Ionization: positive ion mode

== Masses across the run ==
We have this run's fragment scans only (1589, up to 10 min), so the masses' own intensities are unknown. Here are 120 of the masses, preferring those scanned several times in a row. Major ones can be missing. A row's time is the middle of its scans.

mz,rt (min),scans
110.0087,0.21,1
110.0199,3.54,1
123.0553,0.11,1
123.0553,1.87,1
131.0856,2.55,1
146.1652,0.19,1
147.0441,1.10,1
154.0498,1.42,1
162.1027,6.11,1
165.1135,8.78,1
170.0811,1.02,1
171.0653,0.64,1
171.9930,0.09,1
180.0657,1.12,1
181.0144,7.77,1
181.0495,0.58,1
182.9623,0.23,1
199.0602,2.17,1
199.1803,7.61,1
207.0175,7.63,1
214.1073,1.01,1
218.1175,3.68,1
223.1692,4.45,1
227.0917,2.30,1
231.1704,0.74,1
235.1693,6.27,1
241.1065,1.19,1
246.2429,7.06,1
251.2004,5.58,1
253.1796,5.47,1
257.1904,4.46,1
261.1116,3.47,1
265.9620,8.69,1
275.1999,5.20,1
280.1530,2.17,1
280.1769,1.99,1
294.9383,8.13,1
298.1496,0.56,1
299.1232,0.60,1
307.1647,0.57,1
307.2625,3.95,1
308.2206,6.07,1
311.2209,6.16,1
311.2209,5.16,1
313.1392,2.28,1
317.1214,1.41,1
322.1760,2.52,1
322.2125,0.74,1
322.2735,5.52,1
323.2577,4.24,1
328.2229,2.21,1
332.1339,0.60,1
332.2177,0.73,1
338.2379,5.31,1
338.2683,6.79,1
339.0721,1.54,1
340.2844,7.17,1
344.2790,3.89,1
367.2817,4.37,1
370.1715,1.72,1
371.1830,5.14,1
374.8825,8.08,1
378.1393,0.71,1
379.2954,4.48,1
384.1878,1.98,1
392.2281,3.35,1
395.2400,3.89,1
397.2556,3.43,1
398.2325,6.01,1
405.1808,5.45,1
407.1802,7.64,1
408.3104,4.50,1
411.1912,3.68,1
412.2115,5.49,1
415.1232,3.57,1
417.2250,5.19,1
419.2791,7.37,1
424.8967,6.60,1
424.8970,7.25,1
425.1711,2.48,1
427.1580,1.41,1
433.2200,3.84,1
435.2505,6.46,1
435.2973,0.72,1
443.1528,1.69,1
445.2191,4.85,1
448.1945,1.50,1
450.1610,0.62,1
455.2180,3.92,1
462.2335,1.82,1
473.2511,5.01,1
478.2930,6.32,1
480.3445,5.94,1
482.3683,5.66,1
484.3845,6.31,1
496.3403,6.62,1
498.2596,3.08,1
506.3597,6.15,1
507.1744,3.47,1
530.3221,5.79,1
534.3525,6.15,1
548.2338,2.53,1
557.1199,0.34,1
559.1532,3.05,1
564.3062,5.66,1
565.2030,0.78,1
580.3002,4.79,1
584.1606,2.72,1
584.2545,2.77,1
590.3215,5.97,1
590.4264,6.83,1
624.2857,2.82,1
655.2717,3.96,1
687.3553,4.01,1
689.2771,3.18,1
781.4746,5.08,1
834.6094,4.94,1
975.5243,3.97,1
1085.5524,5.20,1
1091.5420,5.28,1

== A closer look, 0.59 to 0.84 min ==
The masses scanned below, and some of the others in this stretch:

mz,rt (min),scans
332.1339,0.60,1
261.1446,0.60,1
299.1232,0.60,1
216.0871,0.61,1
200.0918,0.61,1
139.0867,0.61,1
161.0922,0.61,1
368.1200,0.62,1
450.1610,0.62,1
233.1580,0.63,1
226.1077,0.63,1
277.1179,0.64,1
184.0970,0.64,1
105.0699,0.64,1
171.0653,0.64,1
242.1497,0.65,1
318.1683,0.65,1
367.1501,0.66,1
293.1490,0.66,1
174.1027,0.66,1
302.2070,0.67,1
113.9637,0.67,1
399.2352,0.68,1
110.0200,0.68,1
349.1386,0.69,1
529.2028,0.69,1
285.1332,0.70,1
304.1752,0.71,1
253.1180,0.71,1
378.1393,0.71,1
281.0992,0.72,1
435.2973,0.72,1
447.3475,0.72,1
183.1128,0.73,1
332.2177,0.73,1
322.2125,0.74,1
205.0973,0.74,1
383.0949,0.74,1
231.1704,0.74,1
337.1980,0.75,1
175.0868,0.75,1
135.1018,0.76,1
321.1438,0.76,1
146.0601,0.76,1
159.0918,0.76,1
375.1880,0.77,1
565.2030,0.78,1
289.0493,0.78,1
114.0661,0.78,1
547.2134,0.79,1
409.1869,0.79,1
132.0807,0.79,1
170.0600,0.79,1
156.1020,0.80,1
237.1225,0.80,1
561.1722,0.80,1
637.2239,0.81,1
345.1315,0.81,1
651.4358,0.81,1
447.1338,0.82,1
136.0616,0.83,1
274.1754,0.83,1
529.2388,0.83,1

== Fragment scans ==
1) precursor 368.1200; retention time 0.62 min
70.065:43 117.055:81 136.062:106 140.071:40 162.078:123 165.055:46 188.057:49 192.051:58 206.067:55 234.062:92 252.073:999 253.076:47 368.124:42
Likely formula C14H17N5O7 ([M+H]+, ion C14H18N5O7+).
Possible structures for C14H17N5O7 [M+H]+ (probability):
  O=C(O)CC(Nc1ncnc2c1ncn2C1CC(O)C(CO)O1)C(=O)O (in silico): 0.21
  not listed: 0.79
Annotated peaks:
  m/z 368.124 precursor
  m/z 252.073 C9H10N5O4+
  m/z 234.062 C9H8N5O3+
  m/z 206.067 C8H8N5O2+
  m/z 188.057 C8H6N5O+
  m/z 165.055 C9H9O3+
  m/z 162.078 C7H8N5+
  m/z 140.071 C7H10NO2+
  m/z 136.062 C5H6N5+
  m/z 117.055 C5H9O3+
  m/z 70.065 C4H8N+

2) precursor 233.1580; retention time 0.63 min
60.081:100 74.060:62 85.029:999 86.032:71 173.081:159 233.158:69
Ion formula C11H22NO4+; adduct and structure open. The selected precursor is its M+1 isotope peak.

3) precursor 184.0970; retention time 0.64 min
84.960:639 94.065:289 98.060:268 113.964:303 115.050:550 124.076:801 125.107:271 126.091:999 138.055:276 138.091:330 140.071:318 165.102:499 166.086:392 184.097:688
Ion formula C9H14NO3+; adduct and structure open.
Annotated peaks:
  m/z 184.097 precursor
  m/z 166.086 C9H12NO2+ loss of H2O
  m/z 140.071 C7H10NO2+ loss of C2H4O
  m/z 138.091 C8H12NO+ loss of CH2O2
  m/z 138.055 C7H8NO2+ loss of C2H6O
  m/z 126.091 C7H12NO+ loss of C2H2O2
  m/z 124.076 C7H10NO+ loss of C2H4O2
  m/z 98.060 C5H8NO+ loss of C4H6O2
  m/z 94.065 C6H8N+ loss of C3H6O3

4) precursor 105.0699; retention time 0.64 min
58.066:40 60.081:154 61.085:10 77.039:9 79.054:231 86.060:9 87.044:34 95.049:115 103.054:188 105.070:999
Ion formula C8H9+; adduct and structure open.

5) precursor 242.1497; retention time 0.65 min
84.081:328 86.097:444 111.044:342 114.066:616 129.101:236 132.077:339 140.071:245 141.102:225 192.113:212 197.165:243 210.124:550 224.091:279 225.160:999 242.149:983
Ion formula probably C11H20N3O3+. Another ion of the same compound would help confirm this.
Annotated peaks:
  m/z 242.149 precursor
  m/z 210.124 C10H16N3O2+ loss of CH4O
  m/z 192.113 C10H14N3O+
  m/z 141.102 C7H13N2O+
  m/z 140.071 C7H10NO2+
  m/z 132.077 C4H10N3O2+
  m/z 129.101 C6H13N2O+
  m/z 114.066 C4H8N3O+
  m/z 111.044 C6H7O2+
  m/z 86.097 C5H12N+
  m/z 84.081 C5H10N+

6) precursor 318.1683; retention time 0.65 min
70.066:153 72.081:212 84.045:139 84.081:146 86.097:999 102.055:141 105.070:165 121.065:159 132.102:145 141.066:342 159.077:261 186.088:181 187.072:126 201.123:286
Fragments with one fitting formula: 141.066 C6H9N2O2+, 105.070 C8H9+, 102.055 C4H8NO2+, 86.097 C5H12N+, 84.081 C5H10N+, 84.045 C4H6NO+, 72.081 C4H10N+, 70.066 C4H8N+. Often a marker: 86.097 (leucine or isoleucine immonium), 70.066 (proline immonium); isomers are possible.

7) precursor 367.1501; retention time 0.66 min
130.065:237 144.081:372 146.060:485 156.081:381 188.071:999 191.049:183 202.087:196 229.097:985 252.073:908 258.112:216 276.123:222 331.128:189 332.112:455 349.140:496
Likely 1-beta-D-Glucopyranosyl-L-tryptophan, NC(Cc1cn(C2OC(CO)C(O)C(O)C2O)c2ccccc12)C(=O)O or a close isomer (C17H22N2O7, [M+H]+).
Annotated peaks:
  m/z 349.140 C17H21N2O6+ loss of H2O
  m/z 332.112 C17H18NO6+ loss of H2O + NH3
  m/z 331.128 C17H19N2O5+ loss of 2 H2O
  m/z 276.123 C15H18NO4+ loss of C2H5NO3
  m/z 258.112 C15H16NO3+
  m/z 229.097 C13H13N2O2+
  m/z 202.087 C12H12NO2+
  m/z 188.071 C11H10NO2+
  m/z 156.081 C11H10N+
  m/z 146.060 C9H8NO+
  m/z 144.081 C10H10N+
  m/z 130.065 C9H8N+

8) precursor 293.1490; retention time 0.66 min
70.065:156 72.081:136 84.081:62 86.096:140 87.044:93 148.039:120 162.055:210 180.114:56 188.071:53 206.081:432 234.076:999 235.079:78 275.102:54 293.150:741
Ion formula probably C15H21N2O4+. This spectrum alone may not be enough to confirm it.
Annotated peaks:
  m/z 293.150 precursor
  m/z 234.076 C12H12NO4+ loss of C3H9N
  m/z 206.081 C11H12NO3+ loss of C4H9NO
  m/z 188.071 C11H10NO2+
  m/z 162.055 C9H8NO2+
  m/z 148.039 C8H6NO2+
  m/z 87.044 C4H7O2+
  m/z 86.096 C5H12N+
  m/z 84.081 C5H10N+
  m/z 72.081 C4H10N+
  m/z 70.065 C4H8N+

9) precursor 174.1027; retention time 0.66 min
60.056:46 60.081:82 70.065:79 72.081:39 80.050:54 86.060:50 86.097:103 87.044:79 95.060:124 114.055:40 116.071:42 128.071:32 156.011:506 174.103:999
Ion formula probably C10H12N3+.

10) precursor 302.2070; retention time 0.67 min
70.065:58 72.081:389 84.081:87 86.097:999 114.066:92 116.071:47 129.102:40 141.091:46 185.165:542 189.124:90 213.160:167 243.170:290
Ion formula probably C14H28N3O4+.
Possible structures for C14H27N3O4 [M+H]+ (probability):
  Leu-Val-Ala, CC(C)CC(N)C(=O)NC(C(=O)NC(C)C(=O)O)C(C)C: 0.09
  Leu-Ala-Val, CC(C)CC(N)C(=O)NC(C)C(=O)NC(C(=O)O)C(C)C: 0.08
  Ile-Val-Ala, CCC(C)C(N)C(=O)NC(C(=O)NC(C)C(=O)O)C(C)C: 0.06
  Val-Leu-Ala, CC(C)CC(NC(=O)C(N)C(C)C)C(=O)NC(C)C(=O)O: 0.06
  Val-Ile-Ala, CCC(C)C(NC(=O)C(N)C(C)C)C(=O)NC(C)C(=O)O: 0.06
  not listed: 0.65
Annotated peaks:
  m/z 243.170 C12H23N2O3+ loss of C2H5NO
  m/z 213.160 C11H21N2O2+ loss of C3H7NO2
  m/z 189.124 C8H17N2O3+
  m/z 185.165 C10H21N2O+
  m/z 141.091 C8H13O2+
  m/z 129.102 C6H13N2O+
  m/z 116.071 C5H10NO2+
  m/z 114.066 C4H8N3O+
  m/z 86.097 C5H12N+
  m/z 84.081 C5H10N+
  m/z 72.081 C4H10N+
  m/z 70.065 C4H8N+

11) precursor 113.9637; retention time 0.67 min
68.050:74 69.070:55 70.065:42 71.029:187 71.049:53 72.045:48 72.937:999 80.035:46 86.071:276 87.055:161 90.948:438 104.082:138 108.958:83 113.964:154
Likely iron adduct ion: FeC2H4NO+.

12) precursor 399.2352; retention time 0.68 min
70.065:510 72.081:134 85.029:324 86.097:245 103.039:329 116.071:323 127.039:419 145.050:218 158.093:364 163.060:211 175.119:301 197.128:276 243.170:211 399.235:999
Ion formula probably C17H31N6O5+.
Possible structures for C17H30N6O5 [M+H]+ (probability):
  CC(C)CC(NC(=O)C1CCC(=O)N1)C(=O)NC(CCCN=C(N)N)C(=O)O: 0.10
  Pyroglutamylisoleucylarginine, CCC(C)C(NC(=O)C1CCC(=O)N1)C(=O)NC(CCCN=C(N)N)C(=O)O: 0.04
  not listed: 0.86
Annotated peaks:
  m/z 399.235 precursor
  m/z 243.170 C12H23N2O3+
  m/z 197.128 C10H17N2O2+
  m/z 175.119 C6H15N4O2+
  m/z 163.060 C6H11O5+
  m/z 158.093 C6H12N3O2+
  m/z 145.050 C6H9O4+
  m/z 127.039 C6H7O3+
  m/z 116.071 C5H10NO2+
  m/z 103.039 C4H7O3+
  m/z 86.097 C5H12N+
  m/z 85.029 C4H5O2+
  m/z 72.081 C4H10N+
  m/z 70.065 C4H8N+

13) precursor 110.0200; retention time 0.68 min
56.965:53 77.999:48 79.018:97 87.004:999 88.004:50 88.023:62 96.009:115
Likely inorganic or metal-containing ion. This scan alone may not settle the call.

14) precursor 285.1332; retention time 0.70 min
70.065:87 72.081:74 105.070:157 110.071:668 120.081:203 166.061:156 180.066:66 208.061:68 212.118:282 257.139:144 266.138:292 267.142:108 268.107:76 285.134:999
Tentatively CYCLO(-HIS-PHE), O=C1NC(Cc2cnc[nH]2)C(=O)NC1Cc1ccccc1 or a related isomer (C15H16N4O2, [M+H]+).
Annotated peaks:
  m/z 285.134 precursor
  m/z 268.107 C15H14N3O2+ loss of NH3
  m/z 257.139 C14H17N4O+ loss of CO
  m/z 212.118 C13H14N3+ loss of C2H3NO2
  m/z 166.061 C7H8N3O2+
  m/z 120.081 C8H10N+
  m/z 110.071 C5H8N3+
  m/z 105.070 C8H9+
  m/z 72.081 C4H10N+
  m/z 70.065 C4H8N+

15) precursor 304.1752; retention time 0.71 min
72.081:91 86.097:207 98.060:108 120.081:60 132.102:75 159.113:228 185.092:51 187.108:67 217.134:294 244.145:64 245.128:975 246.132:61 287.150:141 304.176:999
Likely N=C(N)NCCCC1NC(=O)C(Cc2ccccc2)NC1=O or a close isomer (C15H21N5O2, [M+H]+).
Annotated peaks:
  m/z 304.176 precursor
  m/z 287.150 C15H19N4O2+ loss of NH3
  m/z 245.128 C14H17N2O2+ loss of CH5N3
  m/z 244.145 C14H18N3O+ loss of CH4N2O
  m/z 217.134 C13H17N2O+ loss of C2H5N3O
  m/z 159.113 C7H15N2O2+
  m/z 132.102 C6H14NO2+
  m/z 120.081 C8H10N+
  m/z 98.060 C5H8NO+
  m/z 86.097 C5H12N+
  m/z 72.081 C4H10N+

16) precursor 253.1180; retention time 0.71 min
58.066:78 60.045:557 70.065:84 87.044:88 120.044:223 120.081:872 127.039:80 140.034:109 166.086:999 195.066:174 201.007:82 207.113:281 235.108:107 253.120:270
Level 3: C12H16N2O4 | [M+H]+ | Ser-phe or isomer | O=C(NC(Cc1ccccc1)C(=O)O)C(N)CO.
Annotated peaks:
  m/z 253.120 precursor
  m/z 235.108 C12H15N2O3+ loss of H2O
  m/z 207.113 C11H15N2O2+ loss of CH2O2
  m/z 166.086 C9H12NO2+ loss of C3H5NO2
  m/z 120.081 C8H10N+
  m/z 70.065 C4H8N+
  m/z 60.045 C2H6NO+

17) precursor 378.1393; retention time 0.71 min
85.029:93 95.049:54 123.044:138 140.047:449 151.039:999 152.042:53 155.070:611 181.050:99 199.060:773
Likely Glucosyringic acid, COc1cc(C(=O)O)cc(OC)c1OC1OC(CO)C(O)C(O)C1O or a close isomer (C15H20O10, [M+NH4]+). Class: Tannins.
Possible structures for C15H20O10 [M+NH4]+ (probability):
  Glucosyringic acid, COc1cc(C(=O)O)cc(OC)c1OC1OC(CO)C(O)C(O)C1O: 0.38
  Benzoic acid + 1O, 2MeO, O-Hex, COc1cc(C(=O)OC2OC(CO)C(O)C(O)C2O)cc(OC)c1O: 0.12
  not listed: 0.50
Annotated peaks:
  m/z 199.060 C9H11O5+
  m/z 181.050 C9H9O4+
  m/z 155.070 C8H11O3+
  m/z 151.039 C8H7O3+
  m/z 140.047 C7H8O3+•
  m/z 123.044 C7H7O2+
  m/z 95.049 C6H7O+
  m/z 85.029 C4H5O2+

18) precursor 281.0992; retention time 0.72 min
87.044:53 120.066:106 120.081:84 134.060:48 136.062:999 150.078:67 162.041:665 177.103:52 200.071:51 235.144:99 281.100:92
[M+H]+ of C10H12N6O4; best candidate, uncertain: 3-hydroxy-2-(7H-purin-6-ylcarbamoylamino)butanoic acid, CC(O)C(NC(=O)Nc1ncnc2nc[nH]c12)C(=O)O.
Possible structures for C10H12N6O4 [M+H]+ (probability):
  3-hydroxy-2-(7H-purin-6-ylcarbamoylamino)butanoic acid, CC(O)C(NC(=O)Nc1ncnc2nc[nH]c12)C(=O)O: 0.68
  not listed: 0.32
Annotated peaks:
  m/z 281.100 precursor
  m/z 162.041 C6H4N5O+
  m/z 150.078 C6H8N5+
  m/z 136.062 C5H6N5+
  m/z 120.066 C4H10NO3+
  m/z 87.044 C4H7O2+

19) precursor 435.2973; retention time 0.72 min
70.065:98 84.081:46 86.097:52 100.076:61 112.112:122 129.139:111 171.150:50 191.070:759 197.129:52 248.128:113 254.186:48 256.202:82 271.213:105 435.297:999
Fragments with one fitting formula: 171.150 C9H19N2O+, 129.139 C7H17N2+, 112.112 C7H14N+, 86.097 C5H12N+, 84.081 C5H10N+, 70.065 C4H8N+. Tentative formulas, best first: C23H39N4O4+, score 0.48.

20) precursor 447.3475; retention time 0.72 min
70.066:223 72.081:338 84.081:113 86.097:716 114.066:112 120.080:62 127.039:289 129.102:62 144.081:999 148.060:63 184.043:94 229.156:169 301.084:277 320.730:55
Fragments with one fitting formula: 144.081 C10H10N+, 120.080 C8H10N+, 114.066 C4H8N3O+, 86.097 C5H12N+, 84.081 C5H10N+, 72.081 C4H10N+, 70.066 C4H8N+. Often a marker: 86.097 (leucine or isoleucine immonium), 70.066 (proline immonium); isomers are possible.

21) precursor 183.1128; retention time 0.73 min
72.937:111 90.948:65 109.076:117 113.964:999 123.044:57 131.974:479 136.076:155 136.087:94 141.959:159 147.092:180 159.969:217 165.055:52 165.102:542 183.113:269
Ion formula C9H15N2O2+; adduct and structure open. Much of the strong signal is not assigned to this ion.

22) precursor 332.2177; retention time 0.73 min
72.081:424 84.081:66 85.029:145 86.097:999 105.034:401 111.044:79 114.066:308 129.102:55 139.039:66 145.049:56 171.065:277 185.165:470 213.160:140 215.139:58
Likely formula C15H29N3O5 ([M+H]+, ion C15H30N3O5+).
Annotated peaks:
  m/z 215.139 C10H19N2O3+
  m/z 213.160 C11H21N2O2+
  m/z 185.165 C10H21N2O+
  m/z 171.065 C8H11O4+
  m/z 145.049 C6H9O4+
  m/z 139.039 C7H7O3+
  m/z 129.102 C6H13N2O+
  m/z 114.066 C4H8N3O+
  m/z 111.044 C6H7O2+
  m/z 105.034 C7H5O+
  m/z 86.097 C5H12N+
  m/z 85.029 C4H5O2+
  m/z 84.081 C5H10N+
  m/z 72.081 C4H10N+

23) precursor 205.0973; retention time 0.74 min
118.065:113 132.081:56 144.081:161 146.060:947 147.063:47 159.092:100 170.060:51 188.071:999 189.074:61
[M+H]+ of Tryptophan (C11H12N2O2); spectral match. NC(Cc1c[nH]c2ccccc12)C(=O)O Ambiguous: O=C(O)CNCc1c[nH]c2ccccc12 fits too.
Annotated peaks:
  m/z 188.071 C11H10NO2+ loss of NH3
  m/z 170.060 C11H8NO+ loss of H2O + NH3
  m/z 159.092 C10H11N2+ loss of CH2O2
  m/z 146.060 C9H8NO+ loss of C2H5NO
  m/z 144.081 C10H10N+ loss of CH3NO2
  m/z 132.081 C9H10N+ loss of C2H3NO2
  m/z 118.065 C8H8N+ loss of C3H5NO2

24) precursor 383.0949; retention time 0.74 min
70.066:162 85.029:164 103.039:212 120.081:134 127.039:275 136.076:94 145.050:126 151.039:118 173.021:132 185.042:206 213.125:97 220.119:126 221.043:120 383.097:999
Elutes with scan 17, and the two masses fit one molecule, C15H20O10, as [M+NH4]+ there and [M+Na]+ here. From this scan alone: Precursor loses C6H10O5 to 221.043. Fragments with one fitting formula: 136.076 C8H10NO+, 127.039 C6H7O3+, 120.081 C8H10N+, 103.039 C4H7O3+, 85.029 C4H5O2+, 70.066 C4H8N+. Often a marker: 136.076 (tyrosine immonium), 120.081 (phenylalanine immonium), 70.066 (proline immonium); isomers are possible.

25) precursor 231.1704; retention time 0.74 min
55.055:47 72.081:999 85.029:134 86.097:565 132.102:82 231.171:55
[M+H]+, C11H22N2O3, CCC(C)C(NC(=O)C(N)C(C)C)C(=O)O, ValylIsoleucine [level 2] A positional isomer or stereoisomer could give the same spectrum.
Annotated peaks:
  m/z 231.171 precursor
  m/z 132.102 C6H14NO2+ loss of C5H9NO
  m/z 86.097 C5H12N+
  m/z 72.081 C4H10N+
  m/z 55.055 C4H7+

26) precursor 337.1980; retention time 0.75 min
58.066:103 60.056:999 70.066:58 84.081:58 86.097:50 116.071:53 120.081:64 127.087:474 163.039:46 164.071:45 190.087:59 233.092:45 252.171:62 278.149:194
Fragments with one fitting formula: 127.087 C6H11N2O+, 120.081 C8H10N+, 116.071 C5H10NO2+, 84.081 C5H10N+, 70.066 C4H8N+, 58.066 C3H8N+. Tentative formulas, best first: C15H25N6O3+, score 0.17.

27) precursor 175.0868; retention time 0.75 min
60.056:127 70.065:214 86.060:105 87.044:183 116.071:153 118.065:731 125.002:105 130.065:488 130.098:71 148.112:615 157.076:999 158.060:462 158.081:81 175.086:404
[M+H]+ of C10H10N2O; best candidate, uncertain: 2-amino-1-(1H-indol-3-yl)ethanone, NCC(=O)c1c[nH]c2ccccc12.
Possible structures for C10H10N2O [M+H]+ (probability):
  2-amino-1-(1H-indol-3-yl)ethanone, NCC(=O)c1c[nH]c2ccccc12: 0.63
  not listed: 0.37
Annotated peaks:
  m/z 175.086 precursor
  m/z 158.060 C10H8NO+ loss of NH3
  m/z 157.076 C10H9N2+ loss of H2O
  m/z 130.065 C9H8N+ loss of CH3NO
  m/z 118.065 C8H8N+ loss of C2H3NO
  m/z 86.060 C4H8NO+ loss of C6H3N
  m/z 70.065 C4H8N+

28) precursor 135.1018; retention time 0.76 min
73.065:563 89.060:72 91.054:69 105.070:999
Ion formula C6H15O3+; adduct and structure open. Much of the strong signal is not assigned to this ion.

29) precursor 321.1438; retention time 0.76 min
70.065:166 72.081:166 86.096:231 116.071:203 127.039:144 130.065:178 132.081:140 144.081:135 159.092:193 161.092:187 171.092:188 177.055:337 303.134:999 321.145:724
Ion formula probably C16H21N2O5+. This scan alone may not settle the call.
Annotated peaks:
  m/z 321.145 precursor
  m/z 303.134 C16H19N2O4+ loss of H2O
  m/z 177.055 C10H9O3+
  m/z 171.092 C11H11N2+
  m/z 161.092 C6H13N2O3+
  m/z 159.092 C10H11N2+
  m/z 144.081 C10H10N+
  m/z 132.081 C9H10N+
  m/z 130.065 C9H8N+
  m/z 127.039 C6H7O3+
  m/z 116.071 C5H10NO2+
  m/z 86.096 C5H12N+
  m/z 72.081 C4H10N+
  m/z 70.065 C4H8N+

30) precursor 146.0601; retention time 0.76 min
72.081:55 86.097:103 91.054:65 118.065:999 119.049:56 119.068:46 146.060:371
Ion formula C9H8NO+; adduct and structure open. This scan alone may not settle the call.
Annotated peaks:
  m/z 146.060 precursor
  m/z 119.049 C8H7O+ loss of HCN
  m/z 118.065 C8H8N+ loss of CO
  m/z 91.054 C7H7+ loss of C2HNO

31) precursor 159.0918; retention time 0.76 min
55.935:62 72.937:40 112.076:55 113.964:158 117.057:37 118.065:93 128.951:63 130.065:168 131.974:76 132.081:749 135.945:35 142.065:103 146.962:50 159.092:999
Ion formula C10H11N2+; adduct and structure open.
Annotated peaks:
  m/z 159.092 precursor
  m/z 142.065 C10H8N+ loss of NH3
  m/z 132.081 C9H10N+ loss of HCN
  m/z 130.065 C9H8N+ loss of CH3N
  m/z 118.065 C8H8N+ loss of C2H3N

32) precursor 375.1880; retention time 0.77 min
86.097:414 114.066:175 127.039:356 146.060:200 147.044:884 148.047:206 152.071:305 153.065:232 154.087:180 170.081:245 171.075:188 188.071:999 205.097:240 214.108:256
Ion formula probably C15H27N4O7+. This scan alone may not settle the call.
Annotated peaks:
  m/z 214.108 C10H16NO4+
  m/z 205.097 C11H13N2O2+
  m/z 188.071 C11H10NO2+
  m/z 170.081 C8H12NO3+
  m/z 154.087 C8H12NO2+
  m/z 153.065 C7H9N2O2+
  m/z 152.071 C8H10NO2+
  m/z 147.044 C9H7O2+
  m/z 146.060 C9H8NO+
  m/z 127.039 C6H7O3+
  m/z 114.066 C4H8N3O+
  m/z 86.097 C5H12N+

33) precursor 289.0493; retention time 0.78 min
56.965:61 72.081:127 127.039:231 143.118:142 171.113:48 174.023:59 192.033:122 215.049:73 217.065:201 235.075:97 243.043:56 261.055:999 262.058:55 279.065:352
Precursor loses CO to 261.055. Fragments with one fitting formula: 72.081 C4H10N+.

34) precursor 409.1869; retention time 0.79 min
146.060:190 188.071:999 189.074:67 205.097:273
Appears at about the same time as scan 23, and the two masses fit one molecule, C11H12N2O2, as [M+H]+ there and [2M+H]+ here. The ion is then C22H25N4O4+.
Annotated peaks:
  m/z 205.097 C11H13N2O2+
  m/z 188.071 C11H10NO2+
  m/z 146.060 C9H8NO+

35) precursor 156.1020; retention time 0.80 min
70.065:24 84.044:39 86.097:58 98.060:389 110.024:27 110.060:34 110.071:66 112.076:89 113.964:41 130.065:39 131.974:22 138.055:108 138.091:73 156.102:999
Ion formula C8H14NO2+; adduct and structure open.
Annotated peaks:
  m/z 156.102 precursor
  m/z 138.091 C8H12NO+ loss of H2O
  m/z 112.076 C6H10NO+ loss of C2H4O
  m/z 110.060 C6H8NO+ loss of C2H6O
  m/z 98.060 C5H8NO+ loss of C3H6O
  m/z 86.097 C5H12N+ loss of C3H2O2
  m/z 84.044 C4H6NO+ loss of C4H8O
  m/z 70.065 C4H8N+ loss of C4H6O2

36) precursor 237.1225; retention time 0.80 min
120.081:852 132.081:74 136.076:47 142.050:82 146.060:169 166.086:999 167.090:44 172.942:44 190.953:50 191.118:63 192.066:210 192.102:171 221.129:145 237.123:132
Tentative: Ala-phe (C12H16N2O3, [M+H]+), CC(N)C(=O)NC(Cc1ccccc1)C(=O)O, or a close isomer.
Annotated peaks:
  m/z 237.123 precursor
  m/z 191.118 C11H15N2O+ loss of CH2O2
  m/z 166.086 C9H12NO2+ loss of C3H5NO
  m/z 120.081 C8H10N+

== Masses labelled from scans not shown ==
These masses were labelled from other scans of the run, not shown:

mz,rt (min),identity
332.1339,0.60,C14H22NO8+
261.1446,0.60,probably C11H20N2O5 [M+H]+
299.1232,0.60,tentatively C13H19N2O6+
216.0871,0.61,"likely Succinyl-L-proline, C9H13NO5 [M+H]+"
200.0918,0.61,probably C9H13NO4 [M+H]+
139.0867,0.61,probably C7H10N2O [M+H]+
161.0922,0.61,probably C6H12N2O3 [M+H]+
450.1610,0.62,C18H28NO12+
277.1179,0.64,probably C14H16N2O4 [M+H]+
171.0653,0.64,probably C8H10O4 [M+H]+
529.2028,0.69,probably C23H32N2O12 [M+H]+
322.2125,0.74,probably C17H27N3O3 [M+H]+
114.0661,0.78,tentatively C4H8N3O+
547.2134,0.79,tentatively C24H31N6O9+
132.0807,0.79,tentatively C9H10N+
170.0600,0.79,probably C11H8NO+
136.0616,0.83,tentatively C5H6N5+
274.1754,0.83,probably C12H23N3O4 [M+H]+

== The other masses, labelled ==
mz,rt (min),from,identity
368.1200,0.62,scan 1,probably C14H17N5O7 [M+H]+
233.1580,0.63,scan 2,perhaps an isotope peak of C11H22NO4+
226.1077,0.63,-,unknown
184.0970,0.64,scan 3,C9H14NO3+
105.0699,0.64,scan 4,probably C8H9+
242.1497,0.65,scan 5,tentatively C11H20N3O3+
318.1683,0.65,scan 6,unknown
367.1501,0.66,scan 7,"likely 1-beta-D-Glucopyranosyl-L-tryptophan or an isomer, C17H22N2O7 [M+H]+"
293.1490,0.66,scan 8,tentatively C15H21N2O4+
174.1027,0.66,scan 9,tentatively C10H12N3+
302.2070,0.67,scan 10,tentatively C14H28N3O4+
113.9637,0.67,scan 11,probably an iron adduct ion
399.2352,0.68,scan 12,tentatively C17H31N6O5+
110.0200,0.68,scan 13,probably an inorganic or metal-containing ion
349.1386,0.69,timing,probably [M+H-H2O]+ of the molecule that gives 367.1501 (likely 1-beta-D-Glucopyranosyl-L-tryptophan or an isomer)
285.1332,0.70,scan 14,"tentatively CYCLO(-HIS-PHE) or an isomer, C15H16N4O2 [M+H]+"
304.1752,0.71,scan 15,"likely N=C(N)NCCCC1NC(=O)C(Cc2ccccc2)NC1=O or an isomer, C15H21N5O2 [M+H]+"
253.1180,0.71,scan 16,"tentatively Ser-phe or an isomer, C12H16N2O4 [M+H]+"
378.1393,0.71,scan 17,"likely Glucosyringic acid or an isomer, C15H20O10 [M+NH4]+"
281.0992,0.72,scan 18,"tentatively 3-hydroxy-2-(7H-purin-6-ylcarbamoylamino)butanoic acid, C10H12N6O4 [M+H]+"
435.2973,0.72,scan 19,unknown
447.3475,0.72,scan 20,unknown
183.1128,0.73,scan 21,probably C9H15N2O2+ (the spectrum may be mixed)
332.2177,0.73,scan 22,probably C15H29N3O5 [M+H]+
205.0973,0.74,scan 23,"putatively Tryptophan or an isomer, C11H12N2O2 [M+H]+"
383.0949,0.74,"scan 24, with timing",probably [M+Na]+ of the molecule that gives 378.1393 (likely Glucosyringic acid or an isomer)
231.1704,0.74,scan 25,"putatively ValylIsoleucine or an isomer, C11H22N2O3 [M+H]+"
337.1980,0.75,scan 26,unknown
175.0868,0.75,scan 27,"tentatively 2-amino-1-(1H-indol-3-yl)ethanone, C10H10N2O [M+H]+"
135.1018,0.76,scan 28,probably C6H15O3+ (the spectrum may be mixed)
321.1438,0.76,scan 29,tentatively C16H21N2O5+
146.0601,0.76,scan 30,probably C9H8NO+
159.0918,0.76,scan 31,C10H11N2+
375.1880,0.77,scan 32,tentatively C15H27N4O7+
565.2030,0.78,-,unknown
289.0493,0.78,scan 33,unknown
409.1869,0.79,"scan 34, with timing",probably [2M+H]+ of the molecule that gives 205.0973 (putatively Tryptophan or an isomer)
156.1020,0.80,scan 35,C8H14NO2+
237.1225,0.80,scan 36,"tentatively Ala-phe or an isomer, C12H16N2O3 [M+H]+"
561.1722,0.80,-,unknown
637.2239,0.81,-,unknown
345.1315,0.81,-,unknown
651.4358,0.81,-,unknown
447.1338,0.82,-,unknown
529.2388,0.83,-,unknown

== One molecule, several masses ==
- At 0.66 min, 2 masses probably come from one molecule, likely 1-beta-D-Glucopyranosyl-L-tryptophan or an isomer (C17H22N2O7): 367.1501 [M+H]+ and 349.1386 [M+H-H2O]+.
- At 0.71 min, 2 masses probably come from one molecule, likely Glucosyringic acid or an isomer (C15H20O10): 378.1393 [M+NH4]+ and 383.0949 [M+Na]+.
- At 0.74 min, 2 masses probably come from one molecule, putatively Tryptophan or an isomer (C11H12N2O2): 205.0973 [M+H]+ and 409.1869 [2M+H]+.